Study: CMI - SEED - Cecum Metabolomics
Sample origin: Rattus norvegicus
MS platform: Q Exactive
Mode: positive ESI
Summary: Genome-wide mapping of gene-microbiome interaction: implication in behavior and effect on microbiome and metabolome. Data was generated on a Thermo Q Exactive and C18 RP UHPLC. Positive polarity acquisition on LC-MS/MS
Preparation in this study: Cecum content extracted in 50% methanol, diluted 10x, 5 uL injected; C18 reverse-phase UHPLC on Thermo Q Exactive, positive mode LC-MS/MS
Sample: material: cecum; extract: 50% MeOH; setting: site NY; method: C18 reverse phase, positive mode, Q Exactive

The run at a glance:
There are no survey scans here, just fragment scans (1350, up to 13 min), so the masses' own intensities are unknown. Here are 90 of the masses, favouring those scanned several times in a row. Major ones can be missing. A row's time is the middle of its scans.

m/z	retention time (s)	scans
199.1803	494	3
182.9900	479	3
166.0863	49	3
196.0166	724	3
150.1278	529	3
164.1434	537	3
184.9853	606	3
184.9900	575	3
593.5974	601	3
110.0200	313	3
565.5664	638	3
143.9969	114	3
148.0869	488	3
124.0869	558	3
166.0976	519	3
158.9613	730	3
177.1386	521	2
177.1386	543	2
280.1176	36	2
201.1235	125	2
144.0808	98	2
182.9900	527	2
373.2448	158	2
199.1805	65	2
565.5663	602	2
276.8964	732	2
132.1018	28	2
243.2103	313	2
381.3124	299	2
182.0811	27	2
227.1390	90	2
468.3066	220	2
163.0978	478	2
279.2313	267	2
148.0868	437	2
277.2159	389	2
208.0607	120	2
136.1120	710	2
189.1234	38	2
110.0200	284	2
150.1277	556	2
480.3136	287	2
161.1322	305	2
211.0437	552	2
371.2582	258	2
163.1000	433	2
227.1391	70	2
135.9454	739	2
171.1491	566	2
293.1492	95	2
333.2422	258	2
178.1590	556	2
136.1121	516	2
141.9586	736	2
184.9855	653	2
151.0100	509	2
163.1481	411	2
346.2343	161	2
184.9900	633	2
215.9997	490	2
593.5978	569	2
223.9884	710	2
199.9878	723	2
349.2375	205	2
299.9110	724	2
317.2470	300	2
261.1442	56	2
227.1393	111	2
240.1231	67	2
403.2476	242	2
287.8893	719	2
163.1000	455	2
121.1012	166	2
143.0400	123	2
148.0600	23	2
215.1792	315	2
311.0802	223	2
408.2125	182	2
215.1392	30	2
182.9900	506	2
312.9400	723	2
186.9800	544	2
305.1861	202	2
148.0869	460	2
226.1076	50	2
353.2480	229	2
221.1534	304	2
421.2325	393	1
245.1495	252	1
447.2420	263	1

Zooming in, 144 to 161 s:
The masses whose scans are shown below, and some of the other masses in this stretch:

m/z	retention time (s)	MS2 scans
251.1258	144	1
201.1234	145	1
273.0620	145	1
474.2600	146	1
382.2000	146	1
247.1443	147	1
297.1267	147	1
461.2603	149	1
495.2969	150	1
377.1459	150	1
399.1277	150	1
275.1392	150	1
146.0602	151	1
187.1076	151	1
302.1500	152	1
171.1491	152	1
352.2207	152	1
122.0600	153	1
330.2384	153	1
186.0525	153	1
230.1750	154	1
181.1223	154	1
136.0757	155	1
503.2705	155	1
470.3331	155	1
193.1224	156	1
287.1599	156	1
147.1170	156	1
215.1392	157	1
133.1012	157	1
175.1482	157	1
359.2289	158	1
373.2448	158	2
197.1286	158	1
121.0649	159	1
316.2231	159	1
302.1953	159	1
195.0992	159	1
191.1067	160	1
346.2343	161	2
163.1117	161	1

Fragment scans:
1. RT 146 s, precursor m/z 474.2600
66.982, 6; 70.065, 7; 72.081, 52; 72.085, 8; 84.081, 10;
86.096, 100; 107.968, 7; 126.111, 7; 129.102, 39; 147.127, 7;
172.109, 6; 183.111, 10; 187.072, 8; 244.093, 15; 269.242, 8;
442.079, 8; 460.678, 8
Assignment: Fragments with one fitting formula: 129.102 C6H13N2O+, 86.096 C5H12N+, 84.081 C5H10N+, 72.081 C4H10N+, 70.065 C4H8N+. Ranked ion formulas (unconfirmed): C25H36N3O6+, score 0.22.

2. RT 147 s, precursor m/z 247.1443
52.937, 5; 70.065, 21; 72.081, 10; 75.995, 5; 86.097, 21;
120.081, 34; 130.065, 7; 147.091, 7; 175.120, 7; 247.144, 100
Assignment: Ion formula probably C14H19N2O2+.
Peaks:
  247.144 C14H19N2O2+ (precursor)
  147.091 C9H11N2+
  130.065 C9H8N+
  120.081 C8H10N+
  86.097 C5H12N+
  72.081 C4H10N+
  70.065 C4H8N+

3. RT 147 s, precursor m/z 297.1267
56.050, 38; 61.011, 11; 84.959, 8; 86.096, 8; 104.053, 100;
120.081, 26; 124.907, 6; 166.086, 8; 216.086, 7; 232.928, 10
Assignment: Level 3: C14H20N2O3S | [M+H]+ | H-Met-Phe-OH or isomer | S(C)CCC(N)C(=O)NC(Cc1ccccc1)C(=O)O. (Organic acids and derivatives / Carboxylic acids and derivatives).
Peaks:
  166.086 C9H12NO2+
  120.081 C8H10N+
  104.053 C4H10NS+
  86.096 C5H12N+
  61.011 C2H5S+
  56.050 C3H6N+

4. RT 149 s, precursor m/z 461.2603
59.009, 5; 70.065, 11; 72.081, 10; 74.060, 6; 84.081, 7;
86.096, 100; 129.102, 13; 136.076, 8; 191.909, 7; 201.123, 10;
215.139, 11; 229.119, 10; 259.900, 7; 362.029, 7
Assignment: C20H37N4O8+; most likely C20H36N4O8 as [M+H]+. No structure assigned.
Peaks:
  229.119 C10H17N2O4+
  215.139 C10H19N2O3+
  201.123 C9H17N2O3+
  136.076 C8H10NO+
  129.102 C6H13N2O+
  86.096 C5H12N+
  84.081 C5H10N+
  74.060 C3H8NO+
  72.081 C4H10N+
  70.065 C4H8N+

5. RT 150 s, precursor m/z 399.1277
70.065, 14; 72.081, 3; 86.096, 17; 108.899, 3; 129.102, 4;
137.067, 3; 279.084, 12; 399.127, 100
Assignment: [M+Na]+ of C17H20N4O6, probably Riboflavin, Cc1cc2nc3c(=O)[nH]c(=O)nc-3n(CC(O)C(O)C(O)CO)c2cc1C. Likely class: Pteridines and derivatives.
Peaks:
  399.127 C17H20N4NaO6+ (precursor)
  129.102 C6H13N2O+
  86.096 C5H12N+
  72.081 C4H10N+
  70.065 C4H8N+
Structure candidates for C17H20N4O6 [M+Na]+, most likely first:
  Riboflavin, Cc1cc2nc3c(=O)[nH]c(=O)nc-3n(CC(O)C(O)C(O)CO)c2cc1C: 0.73
  not listed: 0.27

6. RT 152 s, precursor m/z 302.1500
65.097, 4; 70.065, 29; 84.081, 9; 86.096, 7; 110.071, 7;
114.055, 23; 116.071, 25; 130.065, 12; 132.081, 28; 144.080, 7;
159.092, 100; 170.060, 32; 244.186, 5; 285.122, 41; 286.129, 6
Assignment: [M+H]+ of C16H19N3O3: trp-pro, NC(Cc1c[nH]c2ccccc12)C(=O)N1CCCC1C(=O)O, or an isomer much like it. Likely class: Carboxylic acids and derivatives.
Peaks:
  170.060 C11H8NO+
  159.092 C10H11N2+
  144.080 C10H10N+
  132.081 C9H10N+
  130.065 C9H8N+
  116.071 C5H10NO2+
  114.055 C5H8NO2+
  110.071 C5H8N3+
  86.096 C5H12N+
  84.081 C5H10N+
  70.065 C4H8N+

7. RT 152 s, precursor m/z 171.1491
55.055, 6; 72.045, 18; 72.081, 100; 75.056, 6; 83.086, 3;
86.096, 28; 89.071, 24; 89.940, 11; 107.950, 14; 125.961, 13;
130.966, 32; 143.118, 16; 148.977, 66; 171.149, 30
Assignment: Composition C9H19N2O+; not identified further. Possibly formed in the source.
Peaks:
  171.149 C9H19N2O+ (precursor)
  143.118 C7H15N2O+ loss of C2H4
  89.071 C3H9N2O+ loss of C6H10
  86.096 C5H12N+ loss of C4H7NO
  75.056 C2H7N2O+ loss of C7H12
  72.081 C4H10N+ loss of C5H9NO
  72.045 C3H6NO+ loss of C6H13N
  55.055 C4H7+

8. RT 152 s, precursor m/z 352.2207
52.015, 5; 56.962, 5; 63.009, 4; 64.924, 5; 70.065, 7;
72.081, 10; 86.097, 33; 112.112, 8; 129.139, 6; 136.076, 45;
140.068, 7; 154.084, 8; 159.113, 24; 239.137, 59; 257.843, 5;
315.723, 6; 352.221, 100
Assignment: C16H31N3NaO4+; most likely C16H31N3O4 as [M+Na]+. No structure assigned.
Peaks:
  352.221 C16H31N3NaO4+ (precursor)
  239.137 C10H20N2NaO3+
  159.113 C7H15N2O2+
  154.084 C6H13NNaO2+
  140.068 C5H11NNaO2+
  136.076 C8H10NO+
  129.139 C7H17N2+
  112.112 C7H14N+
  86.097 C5H12N+
  72.081 C4H10N+
  70.065 C4H8N+
  63.009 CH3O3+
  52.015 CH3NNa+

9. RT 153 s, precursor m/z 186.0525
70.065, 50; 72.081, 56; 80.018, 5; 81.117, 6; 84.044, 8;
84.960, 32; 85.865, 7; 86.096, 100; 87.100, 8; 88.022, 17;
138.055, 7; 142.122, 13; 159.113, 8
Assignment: Composition C4H13NO5P+; not identified further. This scan alone may not settle the call.

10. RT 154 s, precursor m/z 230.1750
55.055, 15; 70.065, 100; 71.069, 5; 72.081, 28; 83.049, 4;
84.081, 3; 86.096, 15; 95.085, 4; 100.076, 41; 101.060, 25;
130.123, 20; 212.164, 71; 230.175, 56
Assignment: Composition C12H24NO3+; not identified further.
Peaks:
  230.175 C12H24NO3+ (precursor)
  212.164 C12H22NO2+ loss of H2O
  130.123 C7H16NO+
  101.060 C5H9O2+
  100.076 C5H10NO+
  95.085 C7H11+
  86.096 C5H12N+
  83.049 C5H7O+
  72.081 C4H10N+
  70.065 C4H8N+
  55.055 C4H7+

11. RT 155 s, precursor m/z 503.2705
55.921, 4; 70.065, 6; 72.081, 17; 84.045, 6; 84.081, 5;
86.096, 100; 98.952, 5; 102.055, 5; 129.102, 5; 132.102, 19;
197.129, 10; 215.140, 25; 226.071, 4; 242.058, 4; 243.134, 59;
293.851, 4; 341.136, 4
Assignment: Tentatively CC(C)CC(N)C(=O)NC(CCC(=O)O)C(=O)NC(CCC(=O)O)C(=O)NC(CC(C)C)C(=O)O or a related isomer (C22H38N4O9, [M+H]+). Likely class: Polypeptides.
Peaks:
  243.134 C11H19N2O4+
  226.071 C10H12NO5+
  215.140 C10H19N2O3+
  197.129 C10H17N2O2+
  132.102 C6H14NO2+
  129.102 C6H13N2O+
  102.055 C4H8NO2+
  86.096 C5H12N+
  84.081 C5H10N+
  84.045 C4H6NO+
  72.081 C4H10N+
  70.065 C4H8N+
Structure candidates for C22H38N4O9 [M+H]+, most likely first:
  CC(C)CC(N)C(=O)NC(CCC(=O)O)C(=O)NC(CCC(=O)O)C(=O)NC(CC(C)C)C(=O)O: 0.34
  not listed: 0.66

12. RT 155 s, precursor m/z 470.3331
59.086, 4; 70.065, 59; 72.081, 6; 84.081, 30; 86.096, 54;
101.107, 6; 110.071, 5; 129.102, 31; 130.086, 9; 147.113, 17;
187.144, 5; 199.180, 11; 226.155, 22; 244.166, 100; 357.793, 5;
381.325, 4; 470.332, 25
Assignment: C23H44N5O5+; most likely C23H43N5O5 as [M+H]+. No structure assigned. Likely class: Polypeptides.
Peaks:
  470.332 C23H44N5O5+ (precursor)
  244.166 C11H22N3O3+
  226.155 C11H20N3O2+
  199.180 C11H23N2O+
  187.144 C9H19N2O2+
  147.113 C6H15N2O2+
  130.086 C6H12NO2+
  129.102 C6H13N2O+
  110.071 C5H8N3+
  101.107 C5H13N2+
  86.096 C5H12N+
  84.081 C5H10N+
  72.081 C4H10N+
  70.065 C4H8N+
  59.086 C4H11+

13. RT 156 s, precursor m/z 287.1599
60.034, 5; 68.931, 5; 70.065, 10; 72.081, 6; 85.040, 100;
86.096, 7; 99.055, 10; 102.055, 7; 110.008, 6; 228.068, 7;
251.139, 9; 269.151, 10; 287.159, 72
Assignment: Ion formula probably C13H23N2O5+.
Peaks:
  287.159 C13H23N2O5+ (precursor)
  251.139 C13H19N2O3+ loss of 2 H2O
  110.008 CH4NO5+
  102.055 C4H8NO2+
  99.055 C4H7N2O+
  86.096 C5H12N+
  85.040 C3H5N2O+
  72.081 C4H10N+
  70.065 C4H8N+

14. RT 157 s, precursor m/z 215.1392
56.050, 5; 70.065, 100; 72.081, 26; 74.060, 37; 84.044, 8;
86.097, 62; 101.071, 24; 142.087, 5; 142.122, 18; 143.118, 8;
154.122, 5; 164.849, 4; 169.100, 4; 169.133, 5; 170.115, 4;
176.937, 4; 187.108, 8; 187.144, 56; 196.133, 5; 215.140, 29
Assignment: Composition C10H19N2O3+; not identified further.
Peaks:
  215.140 C10H19N2O3+ (precursor)
  187.144 C9H19N2O2+ loss of CO
  187.108 C8H15N2O3+ loss of C2H4
  169.133 C9H17N2O+ loss of CH2O2
  154.122 C9H16NO+ loss of CH3NO2
  143.118 C7H15N2O+ loss of C3H4O2
  142.122 C8H16NO+ loss of C2H3NO2
  142.087 C7H12NO2+ loss of C3H7NO
  101.071 C4H9N2O+
  86.097 C5H12N+
  84.044 C4H6NO+
  74.060 C3H8NO+
  72.081 C4H10N+
  70.065 C4H8N+
  56.050 C3H6N+

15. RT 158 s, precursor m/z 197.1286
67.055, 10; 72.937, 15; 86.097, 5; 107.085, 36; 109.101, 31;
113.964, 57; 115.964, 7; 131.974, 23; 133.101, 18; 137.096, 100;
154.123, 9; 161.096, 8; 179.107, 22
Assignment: Composition C10H17N2O2+; not identified further.
Peaks:
  154.123 C9H16NO+ loss of HNCO
  137.096 C9H13O+ loss of CH4N2O
  109.101 C8H13+ loss of C2H4N2O2
  107.085 C8H11+ loss of C2H6N2O2
  86.097 C5H12N+
  67.055 C5H7+

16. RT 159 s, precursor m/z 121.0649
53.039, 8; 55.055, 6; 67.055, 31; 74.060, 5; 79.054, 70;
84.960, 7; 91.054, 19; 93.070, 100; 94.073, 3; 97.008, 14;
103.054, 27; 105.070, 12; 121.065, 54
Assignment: Composition C8H9O+; not identified further. Likely class: Benzene and substituted derivatives.
Peaks:
  121.065 C8H9O+ (precursor)
  103.054 C8H7+ loss of H2O
  93.070 C7H9+ loss of CO
  91.054 C7H7+ loss of CH2O
  79.054 C6H7+ loss of C2H2O
  67.055 C5H7+ loss of C3H2O
  55.055 C4H7+ loss of C4H2O
  53.039 C4H5+ loss of C4H4O

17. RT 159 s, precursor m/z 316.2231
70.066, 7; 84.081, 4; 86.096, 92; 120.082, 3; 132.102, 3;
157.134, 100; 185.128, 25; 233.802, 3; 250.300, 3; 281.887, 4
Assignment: C15H30N3O4+; most likely C15H29N3O4 as [M+H]+. No structure assigned.
Peaks:
  185.128 C9H17N2O2+
  157.134 C8H17N2O+
  86.096 C5H12N+
  70.066 C4H8N+
Structure candidates for C15H29N3O4 [M+H]+, most likely first:
  Ala-Ile-Ile, CCC(C)C(NC(=O)C(NC(=O)C(C)N)C(C)CC)C(=O)O: 0.08
  Ala-Ile-Leu, CCC(C)C(NC(=O)C(C)N)C(=O)NC(CC(C)C)C(=O)O: 0.06
  Ala-Leu-Ile, CCC(C)C(NC(=O)C(CC(C)C)NC(=O)C(C)N)C(=O)O: 0.05
  Ala-Leu-Leu, CC(C)CC(NC(=O)C(CC(C)C)NC(=O)C(C)N)C(=O)O: 0.03
  not listed: 0.78

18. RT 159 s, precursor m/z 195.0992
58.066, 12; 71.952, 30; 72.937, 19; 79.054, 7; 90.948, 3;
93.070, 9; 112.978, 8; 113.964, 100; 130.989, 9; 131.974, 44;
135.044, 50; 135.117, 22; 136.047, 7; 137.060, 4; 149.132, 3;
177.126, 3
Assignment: Fragments with one fitting formula: 58.066 C3H8N+.

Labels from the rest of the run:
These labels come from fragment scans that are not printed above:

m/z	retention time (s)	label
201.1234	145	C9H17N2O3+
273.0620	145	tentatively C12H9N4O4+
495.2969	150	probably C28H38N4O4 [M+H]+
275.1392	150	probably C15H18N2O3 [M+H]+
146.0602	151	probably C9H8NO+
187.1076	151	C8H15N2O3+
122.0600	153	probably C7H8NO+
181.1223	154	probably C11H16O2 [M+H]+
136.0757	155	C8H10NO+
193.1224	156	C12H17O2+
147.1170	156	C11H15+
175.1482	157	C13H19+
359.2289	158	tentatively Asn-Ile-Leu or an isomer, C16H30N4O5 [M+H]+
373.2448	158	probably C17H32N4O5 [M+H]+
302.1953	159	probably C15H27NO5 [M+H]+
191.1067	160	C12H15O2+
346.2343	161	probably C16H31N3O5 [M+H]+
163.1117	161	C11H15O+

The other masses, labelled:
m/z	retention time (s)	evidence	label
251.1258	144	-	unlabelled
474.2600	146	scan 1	unlabelled
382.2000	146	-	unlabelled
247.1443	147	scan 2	tentatively C14H19N2O2+
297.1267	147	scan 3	tentatively H-Met-Phe-OH or an isomer, C14H20N2O3S [M+H]+
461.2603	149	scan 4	probably C20H36N4O8 [M+H]+
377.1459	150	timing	probably [M+H]+ of the molecule that gives 399.1277 (likely Riboflavin)
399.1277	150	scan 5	likely Riboflavin, C17H20N4O6 [M+Na]+
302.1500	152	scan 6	trp-pro or an isomer, C16H19N3O3 [M+H]+
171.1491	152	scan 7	C9H19N2O+
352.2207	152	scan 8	probably C16H31N3O4 [M+Na]+
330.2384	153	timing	probably [M+H]+ of the molecule that gives 352.2207 (C16H31N3O4)
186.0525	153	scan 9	probably C4H13NO5P+
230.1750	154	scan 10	C12H24NO3+
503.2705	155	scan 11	tentatively CC(C)CC(N)C(=O)NC(CCC(=O)O)C(=O)NC(CCC(=O)O)C(=O)NC(CC(C)C)C(=O)O or an isomer, C22H38N4O9 [M+H]+
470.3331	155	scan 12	probably C23H43N5O5 [M+H]+
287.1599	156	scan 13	tentatively C13H23N2O5+
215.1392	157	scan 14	C10H19N2O3+
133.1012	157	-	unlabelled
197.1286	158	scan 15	C10H17N2O2+
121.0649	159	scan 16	C8H9O+
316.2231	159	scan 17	probably C15H29N3O4 [M+H]+
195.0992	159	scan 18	unlabelled

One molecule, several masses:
- At 150 s, 2 masses probably come from one molecule, likely Riboflavin (C17H20N4O6): 399.1277 [M+Na]+ and 377.1459 [M+H]+.
- At 152 s, 2 masses probably come from one molecule, C16H31N3O4: 352.2207 [M+Na]+ and 330.2384 [M+H]+.